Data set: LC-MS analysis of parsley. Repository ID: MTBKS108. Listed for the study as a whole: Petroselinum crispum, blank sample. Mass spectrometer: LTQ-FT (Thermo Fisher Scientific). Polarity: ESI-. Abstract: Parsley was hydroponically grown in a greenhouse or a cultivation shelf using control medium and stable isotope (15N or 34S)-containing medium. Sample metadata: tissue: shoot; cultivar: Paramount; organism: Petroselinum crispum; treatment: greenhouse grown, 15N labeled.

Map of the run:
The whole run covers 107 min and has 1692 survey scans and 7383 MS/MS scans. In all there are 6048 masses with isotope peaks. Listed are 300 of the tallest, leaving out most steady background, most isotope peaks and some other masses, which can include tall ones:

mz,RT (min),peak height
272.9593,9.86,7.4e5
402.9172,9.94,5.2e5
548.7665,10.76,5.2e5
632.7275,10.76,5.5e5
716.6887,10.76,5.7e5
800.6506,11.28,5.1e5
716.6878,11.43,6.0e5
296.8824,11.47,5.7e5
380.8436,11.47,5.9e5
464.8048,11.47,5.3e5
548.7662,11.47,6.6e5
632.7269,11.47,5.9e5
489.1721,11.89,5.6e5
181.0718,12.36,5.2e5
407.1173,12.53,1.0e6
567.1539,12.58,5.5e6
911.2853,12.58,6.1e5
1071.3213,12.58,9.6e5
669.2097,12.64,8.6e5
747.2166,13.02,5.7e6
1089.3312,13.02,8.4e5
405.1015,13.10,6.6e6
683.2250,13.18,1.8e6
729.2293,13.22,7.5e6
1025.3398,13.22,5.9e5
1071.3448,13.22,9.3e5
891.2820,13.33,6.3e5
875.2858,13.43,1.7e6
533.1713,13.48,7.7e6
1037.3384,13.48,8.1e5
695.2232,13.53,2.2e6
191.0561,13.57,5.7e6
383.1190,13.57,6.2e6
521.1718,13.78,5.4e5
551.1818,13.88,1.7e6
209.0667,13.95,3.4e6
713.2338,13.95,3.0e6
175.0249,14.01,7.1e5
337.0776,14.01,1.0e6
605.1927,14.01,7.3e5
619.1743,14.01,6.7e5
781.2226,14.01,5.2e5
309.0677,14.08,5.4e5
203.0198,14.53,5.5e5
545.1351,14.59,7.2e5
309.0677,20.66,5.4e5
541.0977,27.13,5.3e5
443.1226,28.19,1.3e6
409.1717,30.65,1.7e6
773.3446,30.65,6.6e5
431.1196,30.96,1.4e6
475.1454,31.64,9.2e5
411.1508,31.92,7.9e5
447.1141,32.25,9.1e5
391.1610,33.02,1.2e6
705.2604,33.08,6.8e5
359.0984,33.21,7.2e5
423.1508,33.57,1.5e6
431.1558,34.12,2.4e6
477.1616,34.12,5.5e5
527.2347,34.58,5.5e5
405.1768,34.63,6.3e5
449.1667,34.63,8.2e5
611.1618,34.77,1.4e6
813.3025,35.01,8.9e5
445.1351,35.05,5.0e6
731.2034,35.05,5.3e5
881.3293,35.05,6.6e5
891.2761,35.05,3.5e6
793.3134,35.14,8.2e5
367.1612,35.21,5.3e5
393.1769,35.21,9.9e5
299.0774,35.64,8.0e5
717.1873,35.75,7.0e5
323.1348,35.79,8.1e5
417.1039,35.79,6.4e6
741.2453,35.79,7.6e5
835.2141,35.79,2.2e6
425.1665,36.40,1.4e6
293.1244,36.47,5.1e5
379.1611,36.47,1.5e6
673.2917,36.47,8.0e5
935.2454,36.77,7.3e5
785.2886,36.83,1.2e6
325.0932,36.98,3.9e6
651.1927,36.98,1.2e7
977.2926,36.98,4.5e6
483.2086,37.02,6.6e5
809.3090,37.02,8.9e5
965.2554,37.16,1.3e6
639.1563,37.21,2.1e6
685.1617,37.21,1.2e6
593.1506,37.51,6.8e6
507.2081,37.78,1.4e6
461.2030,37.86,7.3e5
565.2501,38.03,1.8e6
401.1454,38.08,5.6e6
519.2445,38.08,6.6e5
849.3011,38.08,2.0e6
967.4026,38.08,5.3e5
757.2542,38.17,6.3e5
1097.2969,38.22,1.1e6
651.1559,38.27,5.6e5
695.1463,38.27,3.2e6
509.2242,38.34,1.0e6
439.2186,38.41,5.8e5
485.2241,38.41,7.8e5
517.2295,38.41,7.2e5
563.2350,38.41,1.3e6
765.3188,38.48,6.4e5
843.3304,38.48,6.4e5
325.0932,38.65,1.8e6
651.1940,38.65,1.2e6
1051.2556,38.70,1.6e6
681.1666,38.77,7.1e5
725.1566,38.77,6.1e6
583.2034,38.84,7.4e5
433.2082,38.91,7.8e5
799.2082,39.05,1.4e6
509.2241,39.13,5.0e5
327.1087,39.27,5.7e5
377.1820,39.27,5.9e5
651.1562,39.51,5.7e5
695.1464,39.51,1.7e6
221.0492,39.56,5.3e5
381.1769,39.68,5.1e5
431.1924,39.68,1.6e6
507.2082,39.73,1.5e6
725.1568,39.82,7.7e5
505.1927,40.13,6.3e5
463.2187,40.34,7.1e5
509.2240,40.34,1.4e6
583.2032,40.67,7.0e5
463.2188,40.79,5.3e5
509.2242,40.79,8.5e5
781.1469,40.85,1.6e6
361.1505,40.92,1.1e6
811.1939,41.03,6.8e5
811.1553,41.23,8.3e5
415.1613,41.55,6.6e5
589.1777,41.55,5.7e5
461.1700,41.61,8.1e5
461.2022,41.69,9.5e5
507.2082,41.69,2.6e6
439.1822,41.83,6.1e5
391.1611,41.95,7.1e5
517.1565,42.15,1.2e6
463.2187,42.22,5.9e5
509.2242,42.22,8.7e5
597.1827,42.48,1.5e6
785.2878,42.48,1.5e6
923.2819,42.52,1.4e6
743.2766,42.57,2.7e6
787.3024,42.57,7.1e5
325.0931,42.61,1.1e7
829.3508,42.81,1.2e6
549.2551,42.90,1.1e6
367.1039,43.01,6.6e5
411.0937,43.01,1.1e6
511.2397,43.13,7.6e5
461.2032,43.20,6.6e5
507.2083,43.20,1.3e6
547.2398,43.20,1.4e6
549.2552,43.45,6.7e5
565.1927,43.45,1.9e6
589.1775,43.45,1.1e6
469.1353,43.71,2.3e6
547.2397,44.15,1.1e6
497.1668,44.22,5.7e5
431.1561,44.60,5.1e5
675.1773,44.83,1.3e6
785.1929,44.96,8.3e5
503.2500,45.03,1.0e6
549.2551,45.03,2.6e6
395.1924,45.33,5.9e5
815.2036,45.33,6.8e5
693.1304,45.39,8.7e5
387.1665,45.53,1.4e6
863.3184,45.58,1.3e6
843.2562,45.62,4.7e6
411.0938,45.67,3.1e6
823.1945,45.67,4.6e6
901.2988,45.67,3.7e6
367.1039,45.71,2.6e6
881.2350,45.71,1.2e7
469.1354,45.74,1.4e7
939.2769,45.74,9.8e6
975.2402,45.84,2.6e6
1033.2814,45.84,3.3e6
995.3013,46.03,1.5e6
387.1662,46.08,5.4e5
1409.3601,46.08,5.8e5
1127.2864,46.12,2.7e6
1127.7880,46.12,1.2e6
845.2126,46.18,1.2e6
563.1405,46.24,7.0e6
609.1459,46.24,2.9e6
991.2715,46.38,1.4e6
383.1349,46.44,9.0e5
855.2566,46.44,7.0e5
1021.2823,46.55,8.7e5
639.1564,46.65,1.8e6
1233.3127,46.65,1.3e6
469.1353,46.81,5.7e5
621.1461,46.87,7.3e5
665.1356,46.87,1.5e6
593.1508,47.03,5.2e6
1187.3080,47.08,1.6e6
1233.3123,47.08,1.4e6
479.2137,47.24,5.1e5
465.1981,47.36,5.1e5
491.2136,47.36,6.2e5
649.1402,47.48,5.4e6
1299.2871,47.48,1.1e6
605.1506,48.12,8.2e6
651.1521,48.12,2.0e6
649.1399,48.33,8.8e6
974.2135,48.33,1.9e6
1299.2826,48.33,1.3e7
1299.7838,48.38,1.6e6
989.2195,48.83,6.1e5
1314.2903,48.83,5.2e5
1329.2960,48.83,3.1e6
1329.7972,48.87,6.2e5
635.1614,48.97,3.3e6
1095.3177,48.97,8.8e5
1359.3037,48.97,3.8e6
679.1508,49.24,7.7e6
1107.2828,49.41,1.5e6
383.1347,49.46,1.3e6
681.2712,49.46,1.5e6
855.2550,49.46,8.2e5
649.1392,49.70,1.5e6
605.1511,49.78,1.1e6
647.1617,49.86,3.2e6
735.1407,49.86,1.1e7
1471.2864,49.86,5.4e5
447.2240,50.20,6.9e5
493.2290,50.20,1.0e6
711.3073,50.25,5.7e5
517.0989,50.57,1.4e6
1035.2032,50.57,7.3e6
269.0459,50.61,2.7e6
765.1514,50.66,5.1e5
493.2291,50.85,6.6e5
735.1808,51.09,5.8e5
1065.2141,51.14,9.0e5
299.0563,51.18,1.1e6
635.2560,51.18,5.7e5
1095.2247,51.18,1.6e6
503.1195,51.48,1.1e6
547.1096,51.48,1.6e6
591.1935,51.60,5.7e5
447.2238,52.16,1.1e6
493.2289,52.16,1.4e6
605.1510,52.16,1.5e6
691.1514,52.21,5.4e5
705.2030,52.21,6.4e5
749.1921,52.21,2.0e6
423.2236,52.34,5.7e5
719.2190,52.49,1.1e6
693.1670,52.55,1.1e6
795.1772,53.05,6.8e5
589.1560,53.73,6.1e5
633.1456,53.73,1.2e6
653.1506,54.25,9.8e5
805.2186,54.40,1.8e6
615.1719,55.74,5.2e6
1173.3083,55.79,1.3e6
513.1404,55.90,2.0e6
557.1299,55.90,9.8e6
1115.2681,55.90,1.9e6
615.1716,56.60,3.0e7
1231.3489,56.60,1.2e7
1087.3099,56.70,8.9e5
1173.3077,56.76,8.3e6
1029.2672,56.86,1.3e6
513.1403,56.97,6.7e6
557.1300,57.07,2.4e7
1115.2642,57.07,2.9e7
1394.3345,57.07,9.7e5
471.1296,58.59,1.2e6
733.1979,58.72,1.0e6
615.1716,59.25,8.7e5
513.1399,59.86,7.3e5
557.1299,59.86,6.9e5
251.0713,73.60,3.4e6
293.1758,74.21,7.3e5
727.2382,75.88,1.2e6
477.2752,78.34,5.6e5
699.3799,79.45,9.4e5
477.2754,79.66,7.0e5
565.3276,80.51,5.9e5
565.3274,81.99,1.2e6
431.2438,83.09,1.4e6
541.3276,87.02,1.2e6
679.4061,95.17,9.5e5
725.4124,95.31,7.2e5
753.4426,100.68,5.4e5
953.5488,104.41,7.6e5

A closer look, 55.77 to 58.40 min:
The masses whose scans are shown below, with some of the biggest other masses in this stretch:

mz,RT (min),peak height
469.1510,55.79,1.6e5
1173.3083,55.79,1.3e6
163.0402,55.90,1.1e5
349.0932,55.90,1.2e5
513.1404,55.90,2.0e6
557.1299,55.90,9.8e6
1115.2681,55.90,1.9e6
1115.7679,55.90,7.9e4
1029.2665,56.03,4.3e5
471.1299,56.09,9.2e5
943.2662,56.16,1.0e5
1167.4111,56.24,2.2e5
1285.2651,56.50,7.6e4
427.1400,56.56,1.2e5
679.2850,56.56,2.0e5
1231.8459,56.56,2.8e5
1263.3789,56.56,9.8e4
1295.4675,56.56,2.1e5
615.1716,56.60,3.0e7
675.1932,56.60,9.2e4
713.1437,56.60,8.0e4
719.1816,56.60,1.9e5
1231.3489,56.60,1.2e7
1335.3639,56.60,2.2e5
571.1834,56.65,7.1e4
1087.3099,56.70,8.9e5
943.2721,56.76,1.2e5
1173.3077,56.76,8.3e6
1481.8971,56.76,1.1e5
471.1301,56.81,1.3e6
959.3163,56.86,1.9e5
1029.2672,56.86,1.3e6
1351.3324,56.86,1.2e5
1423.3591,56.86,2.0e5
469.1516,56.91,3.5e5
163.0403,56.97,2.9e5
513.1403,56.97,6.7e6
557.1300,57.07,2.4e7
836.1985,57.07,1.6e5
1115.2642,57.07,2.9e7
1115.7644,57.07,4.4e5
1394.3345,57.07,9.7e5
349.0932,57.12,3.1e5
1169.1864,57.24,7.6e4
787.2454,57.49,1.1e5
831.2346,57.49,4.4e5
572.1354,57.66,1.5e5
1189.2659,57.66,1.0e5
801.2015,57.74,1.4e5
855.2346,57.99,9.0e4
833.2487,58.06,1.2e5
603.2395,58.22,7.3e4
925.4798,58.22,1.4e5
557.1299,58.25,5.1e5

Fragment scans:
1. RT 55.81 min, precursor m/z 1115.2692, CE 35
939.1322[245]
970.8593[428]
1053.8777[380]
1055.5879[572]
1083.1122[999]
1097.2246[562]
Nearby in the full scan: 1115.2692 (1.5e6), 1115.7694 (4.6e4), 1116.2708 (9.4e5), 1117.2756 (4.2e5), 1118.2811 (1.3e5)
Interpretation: Ion formula probably C54H51O26-. This scan alone may not settle the call. Some main peaks are unassigned, so the spectrum may be mixed.

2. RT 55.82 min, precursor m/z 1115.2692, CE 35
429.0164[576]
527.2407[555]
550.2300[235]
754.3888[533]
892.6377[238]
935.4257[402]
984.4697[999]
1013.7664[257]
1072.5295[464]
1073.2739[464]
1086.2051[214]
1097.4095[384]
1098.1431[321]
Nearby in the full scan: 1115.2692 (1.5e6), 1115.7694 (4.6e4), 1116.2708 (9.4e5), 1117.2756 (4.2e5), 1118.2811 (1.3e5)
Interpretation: Ion formula probably C54H51O26-. This scan alone may not settle the call. Some main peaks are unassigned, so the spectrum may be mixed.

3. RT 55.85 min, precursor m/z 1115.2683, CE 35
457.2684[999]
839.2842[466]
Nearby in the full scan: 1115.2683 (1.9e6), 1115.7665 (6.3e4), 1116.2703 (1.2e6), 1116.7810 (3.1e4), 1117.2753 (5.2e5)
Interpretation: Ion formula probably C54H51O26-. This scan alone may not settle the call.

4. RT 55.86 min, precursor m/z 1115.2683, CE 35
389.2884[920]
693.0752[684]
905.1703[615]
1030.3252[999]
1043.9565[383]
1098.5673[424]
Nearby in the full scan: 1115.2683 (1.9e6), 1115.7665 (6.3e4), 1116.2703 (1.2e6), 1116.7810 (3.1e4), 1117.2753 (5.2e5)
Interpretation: Ion formula probably C54H51O26-. This scan alone may not settle the call.

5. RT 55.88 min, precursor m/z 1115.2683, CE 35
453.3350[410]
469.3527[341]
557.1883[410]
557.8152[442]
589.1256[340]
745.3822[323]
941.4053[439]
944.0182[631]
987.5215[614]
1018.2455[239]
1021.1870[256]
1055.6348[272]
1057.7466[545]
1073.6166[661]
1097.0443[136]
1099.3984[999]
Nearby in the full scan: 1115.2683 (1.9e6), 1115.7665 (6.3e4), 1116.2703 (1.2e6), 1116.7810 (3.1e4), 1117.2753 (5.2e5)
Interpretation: Ion formula probably C54H51O26-. This scan alone may not settle the call. Some main peaks are unassigned, so the spectrum may be mixed.

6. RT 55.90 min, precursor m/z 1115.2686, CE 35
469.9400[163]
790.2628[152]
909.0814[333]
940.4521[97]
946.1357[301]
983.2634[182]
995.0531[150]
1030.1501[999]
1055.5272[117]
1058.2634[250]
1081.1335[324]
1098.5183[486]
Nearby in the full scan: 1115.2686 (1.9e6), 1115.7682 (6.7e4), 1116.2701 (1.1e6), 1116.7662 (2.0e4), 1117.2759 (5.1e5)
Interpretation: Ion formula probably C54H51O26-. This scan alone may not settle the call. Some main peaks are unassigned, so the spectrum may be mixed.

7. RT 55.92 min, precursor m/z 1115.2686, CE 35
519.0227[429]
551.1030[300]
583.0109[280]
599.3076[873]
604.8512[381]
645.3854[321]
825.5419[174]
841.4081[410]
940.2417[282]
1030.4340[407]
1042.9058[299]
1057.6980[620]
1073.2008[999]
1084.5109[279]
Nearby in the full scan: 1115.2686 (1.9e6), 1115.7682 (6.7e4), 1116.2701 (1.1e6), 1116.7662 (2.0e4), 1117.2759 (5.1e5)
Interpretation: Ion formula probably C54H51O26-. This scan alone may not settle the call. Some main peaks are unassigned, so the spectrum may be mixed.

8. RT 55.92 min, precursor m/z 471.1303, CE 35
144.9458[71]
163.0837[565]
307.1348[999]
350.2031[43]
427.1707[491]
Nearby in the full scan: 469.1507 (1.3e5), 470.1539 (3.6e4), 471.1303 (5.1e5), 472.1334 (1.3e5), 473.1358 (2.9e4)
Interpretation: Composition C24H23O10-; not identified further. This scan alone may not settle the call.

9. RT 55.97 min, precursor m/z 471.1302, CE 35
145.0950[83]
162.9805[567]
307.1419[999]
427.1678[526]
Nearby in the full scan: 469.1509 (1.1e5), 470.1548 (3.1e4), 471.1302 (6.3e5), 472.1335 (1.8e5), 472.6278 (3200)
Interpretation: Composition C24H23O10-; not identified further. This scan alone may not settle the call. Some main peaks are unassigned, so the spectrum may be mixed.

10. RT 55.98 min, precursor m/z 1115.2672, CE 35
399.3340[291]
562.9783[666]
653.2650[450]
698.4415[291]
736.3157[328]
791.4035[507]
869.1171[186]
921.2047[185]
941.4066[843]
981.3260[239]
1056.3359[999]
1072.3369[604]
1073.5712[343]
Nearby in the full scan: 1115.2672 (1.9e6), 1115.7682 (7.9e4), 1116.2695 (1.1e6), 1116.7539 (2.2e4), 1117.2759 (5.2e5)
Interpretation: Ion formula probably C54H51O26-. This scan alone may not settle the call. Some main peaks are unassigned, so the spectrum may be mixed.

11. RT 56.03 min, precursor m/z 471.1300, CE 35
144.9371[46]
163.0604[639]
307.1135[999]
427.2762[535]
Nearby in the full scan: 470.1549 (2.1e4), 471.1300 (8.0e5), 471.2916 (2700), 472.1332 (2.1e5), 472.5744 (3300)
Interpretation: [M-H]- of C24H24O10; a weak lead is O=C(C=Cc1ccc(O)cc1)OCC1OC(OC(=O)C=Cc2ccc(O)cc2)C(O)C(O)C1O or something close to it. This scan alone may not settle the call. (p = 0.59).
Fragment ions: 307.1135 C23H15O-; 163.0604 C6H11O5-

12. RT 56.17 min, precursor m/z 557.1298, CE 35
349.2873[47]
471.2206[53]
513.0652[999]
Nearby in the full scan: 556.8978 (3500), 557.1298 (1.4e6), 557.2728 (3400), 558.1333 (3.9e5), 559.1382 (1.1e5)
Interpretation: Candidate ion formulas, none certain: C27H25O13- 0.66. The first would be C27H26O13 as [M-H]-. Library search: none.

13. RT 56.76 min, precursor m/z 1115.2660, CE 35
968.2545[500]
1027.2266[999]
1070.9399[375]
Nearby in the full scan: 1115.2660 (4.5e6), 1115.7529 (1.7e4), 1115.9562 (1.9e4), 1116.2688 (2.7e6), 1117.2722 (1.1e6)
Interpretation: Ion formula probably C54H51O26-. This scan alone may not settle the call.

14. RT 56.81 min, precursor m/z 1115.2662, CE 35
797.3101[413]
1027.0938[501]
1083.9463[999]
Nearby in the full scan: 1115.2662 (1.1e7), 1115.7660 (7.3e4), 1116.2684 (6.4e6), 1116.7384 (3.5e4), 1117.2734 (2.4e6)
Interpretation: Ion formula probably C54H51O26-. Some main peaks are unassigned, so the spectrum may be mixed.

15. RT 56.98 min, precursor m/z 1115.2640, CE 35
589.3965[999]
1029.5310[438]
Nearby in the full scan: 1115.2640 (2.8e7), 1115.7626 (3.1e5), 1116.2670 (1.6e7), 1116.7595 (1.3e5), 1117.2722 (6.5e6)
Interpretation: Ion formula probably C54H51O26-. This scan alone may not settle the call. Some main peaks are unassigned, so the spectrum may be mixed.

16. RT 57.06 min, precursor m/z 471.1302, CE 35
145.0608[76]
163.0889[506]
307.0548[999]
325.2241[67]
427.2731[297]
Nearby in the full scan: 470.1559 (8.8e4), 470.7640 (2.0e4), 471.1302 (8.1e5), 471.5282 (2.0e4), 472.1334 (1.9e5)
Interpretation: Composition C24H23O10-; not identified further. This scan alone may not settle the call. Some main peaks are unassigned, so the spectrum may be mixed.

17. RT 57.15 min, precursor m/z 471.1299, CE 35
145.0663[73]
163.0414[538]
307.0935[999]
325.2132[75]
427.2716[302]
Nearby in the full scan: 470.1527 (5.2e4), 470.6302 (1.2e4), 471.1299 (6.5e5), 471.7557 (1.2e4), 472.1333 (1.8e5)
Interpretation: Composition C24H23O10-; not identified further. This scan alone may not settle the call. Some main peaks are unassigned, so the spectrum may be mixed.

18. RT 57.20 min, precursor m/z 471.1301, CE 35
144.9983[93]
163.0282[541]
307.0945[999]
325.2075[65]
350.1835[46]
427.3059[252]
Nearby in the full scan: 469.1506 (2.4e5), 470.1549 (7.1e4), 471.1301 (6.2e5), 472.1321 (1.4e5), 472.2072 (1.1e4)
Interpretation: Composition C24H23O10-; not identified further. This scan alone may not settle the call.

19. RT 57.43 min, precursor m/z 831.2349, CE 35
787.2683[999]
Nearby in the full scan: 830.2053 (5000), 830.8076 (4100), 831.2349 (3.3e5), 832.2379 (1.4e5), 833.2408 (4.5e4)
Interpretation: Ion formula probably C39H43O20-. This scan alone may not settle the call. Some main peaks are unassigned, so the spectrum may be mixed.

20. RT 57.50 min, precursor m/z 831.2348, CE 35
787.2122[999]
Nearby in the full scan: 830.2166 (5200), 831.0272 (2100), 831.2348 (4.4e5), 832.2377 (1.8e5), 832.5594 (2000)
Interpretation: Ion formula probably C39H43O20-. This scan alone may not settle the call. (p = 0.71).
Fragment ions: 787.2122 C37H39O19- loss of C2H4O

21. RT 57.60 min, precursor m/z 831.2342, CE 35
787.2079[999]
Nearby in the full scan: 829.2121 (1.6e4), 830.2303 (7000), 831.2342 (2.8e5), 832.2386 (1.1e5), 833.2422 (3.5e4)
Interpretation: Ion formula probably C39H43O20-. This scan alone may not settle the call. (p = 0.71).
Fragment ions: 787.2079 C37H39O19- loss of C2H4O

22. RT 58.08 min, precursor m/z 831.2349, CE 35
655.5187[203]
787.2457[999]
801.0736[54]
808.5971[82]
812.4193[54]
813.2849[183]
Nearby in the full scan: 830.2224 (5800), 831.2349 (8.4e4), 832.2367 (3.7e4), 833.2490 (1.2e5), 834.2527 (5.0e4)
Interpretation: Ion formula probably C39H43O20-. (p = 0.57).
Fragment ions: 787.2457 C38H43O18- loss of CO2

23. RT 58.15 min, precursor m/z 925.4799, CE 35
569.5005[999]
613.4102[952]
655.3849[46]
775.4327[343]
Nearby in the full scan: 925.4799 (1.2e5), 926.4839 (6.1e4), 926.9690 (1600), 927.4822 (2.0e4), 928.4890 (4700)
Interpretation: Ion formula probably C47H73O18-. (p = 0.69).
Possible structures for C47H74O18 [M-H]- (probability): CC1(C)CCC2(C(=O)O)CCC3(C)C(=CCC4C5(C)CCC(OC6OC(C(=O)O)C(OC7OC(CO)C(O)C7O)C(OC7OC(CO)C(O)C(O)C7O)C6O)C(C)(C)C5CCC43C)C2C1: 22%; CC1(C)CCC2(C(=O)O)CCC3(C)C(=CCC4C5(C)CCC(OC6OC(C(=O)O)C(O)C(OC7OCC(O)C(O)C7O)C6OC6OC(CO)C(O)C(O)C6O)C(C)(C)C5CCC43C)C2C1: 9%; Tarasaponin I, CC1(C)CCC2(C(=O)O)CCC3(C)C(=CCC4C5(C)CCC(OC6OC(C(=O)O)C(OC7OCC(O)C(O)C7O)C(OC7OC(CO)C(O)C(O)C7O)C6O)C(C)(C)C5CCC43C)C2C1: 8%; Durupcoside A, CC1(C)CCC2(C(=O)O)CCC3(C)C(=CCC4C5(C)CCC(OC6OC(C(=O)O)C(OC7OC(CO)C(O)C7O)C(O)C6OC6OC(CO)C(O)C(O)C6O)C(C)(C)C5CCC43C)C2C1: 6%; CC1(C)CCC2(C(=O)OC3OC(CO)C(O)C(O)C3O)CCC3(C)C(=CCC4C5(C)CCC(OC6OC(C(=O)O)C(OC7OCC(O)(CO)C7O)C(O)C6O)C(C)(C)C5CCC43C)C2C1: 4%; something else: 51%
Fragment ions: 775.4327 C35H67O18-; 655.3849 C38H55O9-; 613.4102 C37H57O7-

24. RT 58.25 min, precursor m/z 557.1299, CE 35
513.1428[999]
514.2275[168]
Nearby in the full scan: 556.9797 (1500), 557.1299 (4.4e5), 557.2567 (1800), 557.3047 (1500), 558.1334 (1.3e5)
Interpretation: Candidate ion formulas, none certain: C28H29O8S2- 0.49. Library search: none.

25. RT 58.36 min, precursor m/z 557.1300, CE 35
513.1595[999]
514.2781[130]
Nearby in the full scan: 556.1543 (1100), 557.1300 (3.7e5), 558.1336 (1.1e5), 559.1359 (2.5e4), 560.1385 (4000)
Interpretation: Candidate ion formulas, none certain: C28H29O8S2- 0.15. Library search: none.

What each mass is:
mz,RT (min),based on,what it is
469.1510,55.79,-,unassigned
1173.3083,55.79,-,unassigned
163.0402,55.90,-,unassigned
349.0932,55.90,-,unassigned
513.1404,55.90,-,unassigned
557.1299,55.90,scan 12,unassigned
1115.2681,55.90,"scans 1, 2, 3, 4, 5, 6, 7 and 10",tentatively C54H51O26- (the spectrum may be mixed)
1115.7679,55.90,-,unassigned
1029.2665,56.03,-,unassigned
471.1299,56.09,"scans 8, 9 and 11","tentatively O=C(C=Cc1ccc(O)cc1)OCC1OC(OC(=O)C=Cc2ccc(O)cc2)C(O)C(O)C1O or an isomer, C24H24O10 [M-H]-"
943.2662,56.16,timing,probably [2M-H]- of the molecule that gives 471.1299 (C24H24O10)
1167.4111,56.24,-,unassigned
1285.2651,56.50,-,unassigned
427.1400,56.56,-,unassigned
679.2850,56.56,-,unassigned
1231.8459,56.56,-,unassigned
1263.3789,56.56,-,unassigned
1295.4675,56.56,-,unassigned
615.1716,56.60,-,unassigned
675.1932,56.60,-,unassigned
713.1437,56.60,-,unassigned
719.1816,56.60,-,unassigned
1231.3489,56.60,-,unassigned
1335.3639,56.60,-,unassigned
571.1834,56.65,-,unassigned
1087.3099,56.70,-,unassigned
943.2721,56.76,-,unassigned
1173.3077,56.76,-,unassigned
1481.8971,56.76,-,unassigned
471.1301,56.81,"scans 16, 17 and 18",probably C24H23O10- (the spectrum may be mixed)
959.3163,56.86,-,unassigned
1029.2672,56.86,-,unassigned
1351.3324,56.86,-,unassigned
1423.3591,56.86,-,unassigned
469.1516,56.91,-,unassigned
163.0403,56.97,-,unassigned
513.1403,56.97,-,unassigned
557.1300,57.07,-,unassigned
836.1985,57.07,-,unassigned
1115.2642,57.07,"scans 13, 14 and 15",tentatively C54H51O26-
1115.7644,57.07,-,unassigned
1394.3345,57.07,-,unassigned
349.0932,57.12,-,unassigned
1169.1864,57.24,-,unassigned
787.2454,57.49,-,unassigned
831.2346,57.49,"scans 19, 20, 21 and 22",tentatively C39H43O20- (the spectrum may be mixed)
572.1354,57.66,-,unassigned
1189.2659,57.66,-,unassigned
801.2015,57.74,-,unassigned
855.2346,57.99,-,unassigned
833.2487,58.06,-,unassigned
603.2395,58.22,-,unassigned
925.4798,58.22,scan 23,tentatively C47H73O18-
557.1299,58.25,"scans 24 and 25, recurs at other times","unassigned (perhaps background, or a peak's tail)"

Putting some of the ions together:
- At 56.09 min, 2 masses probably come from one molecule, tentatively O=C(C=Cc1ccc(O)cc1)OCC1OC(OC(=O)C=Cc2ccc(O)cc2)C(O)C(O)C1O or an isomer (C24H24O10): 471.1299 [M-H]- and 943.2662 [2M-H]-.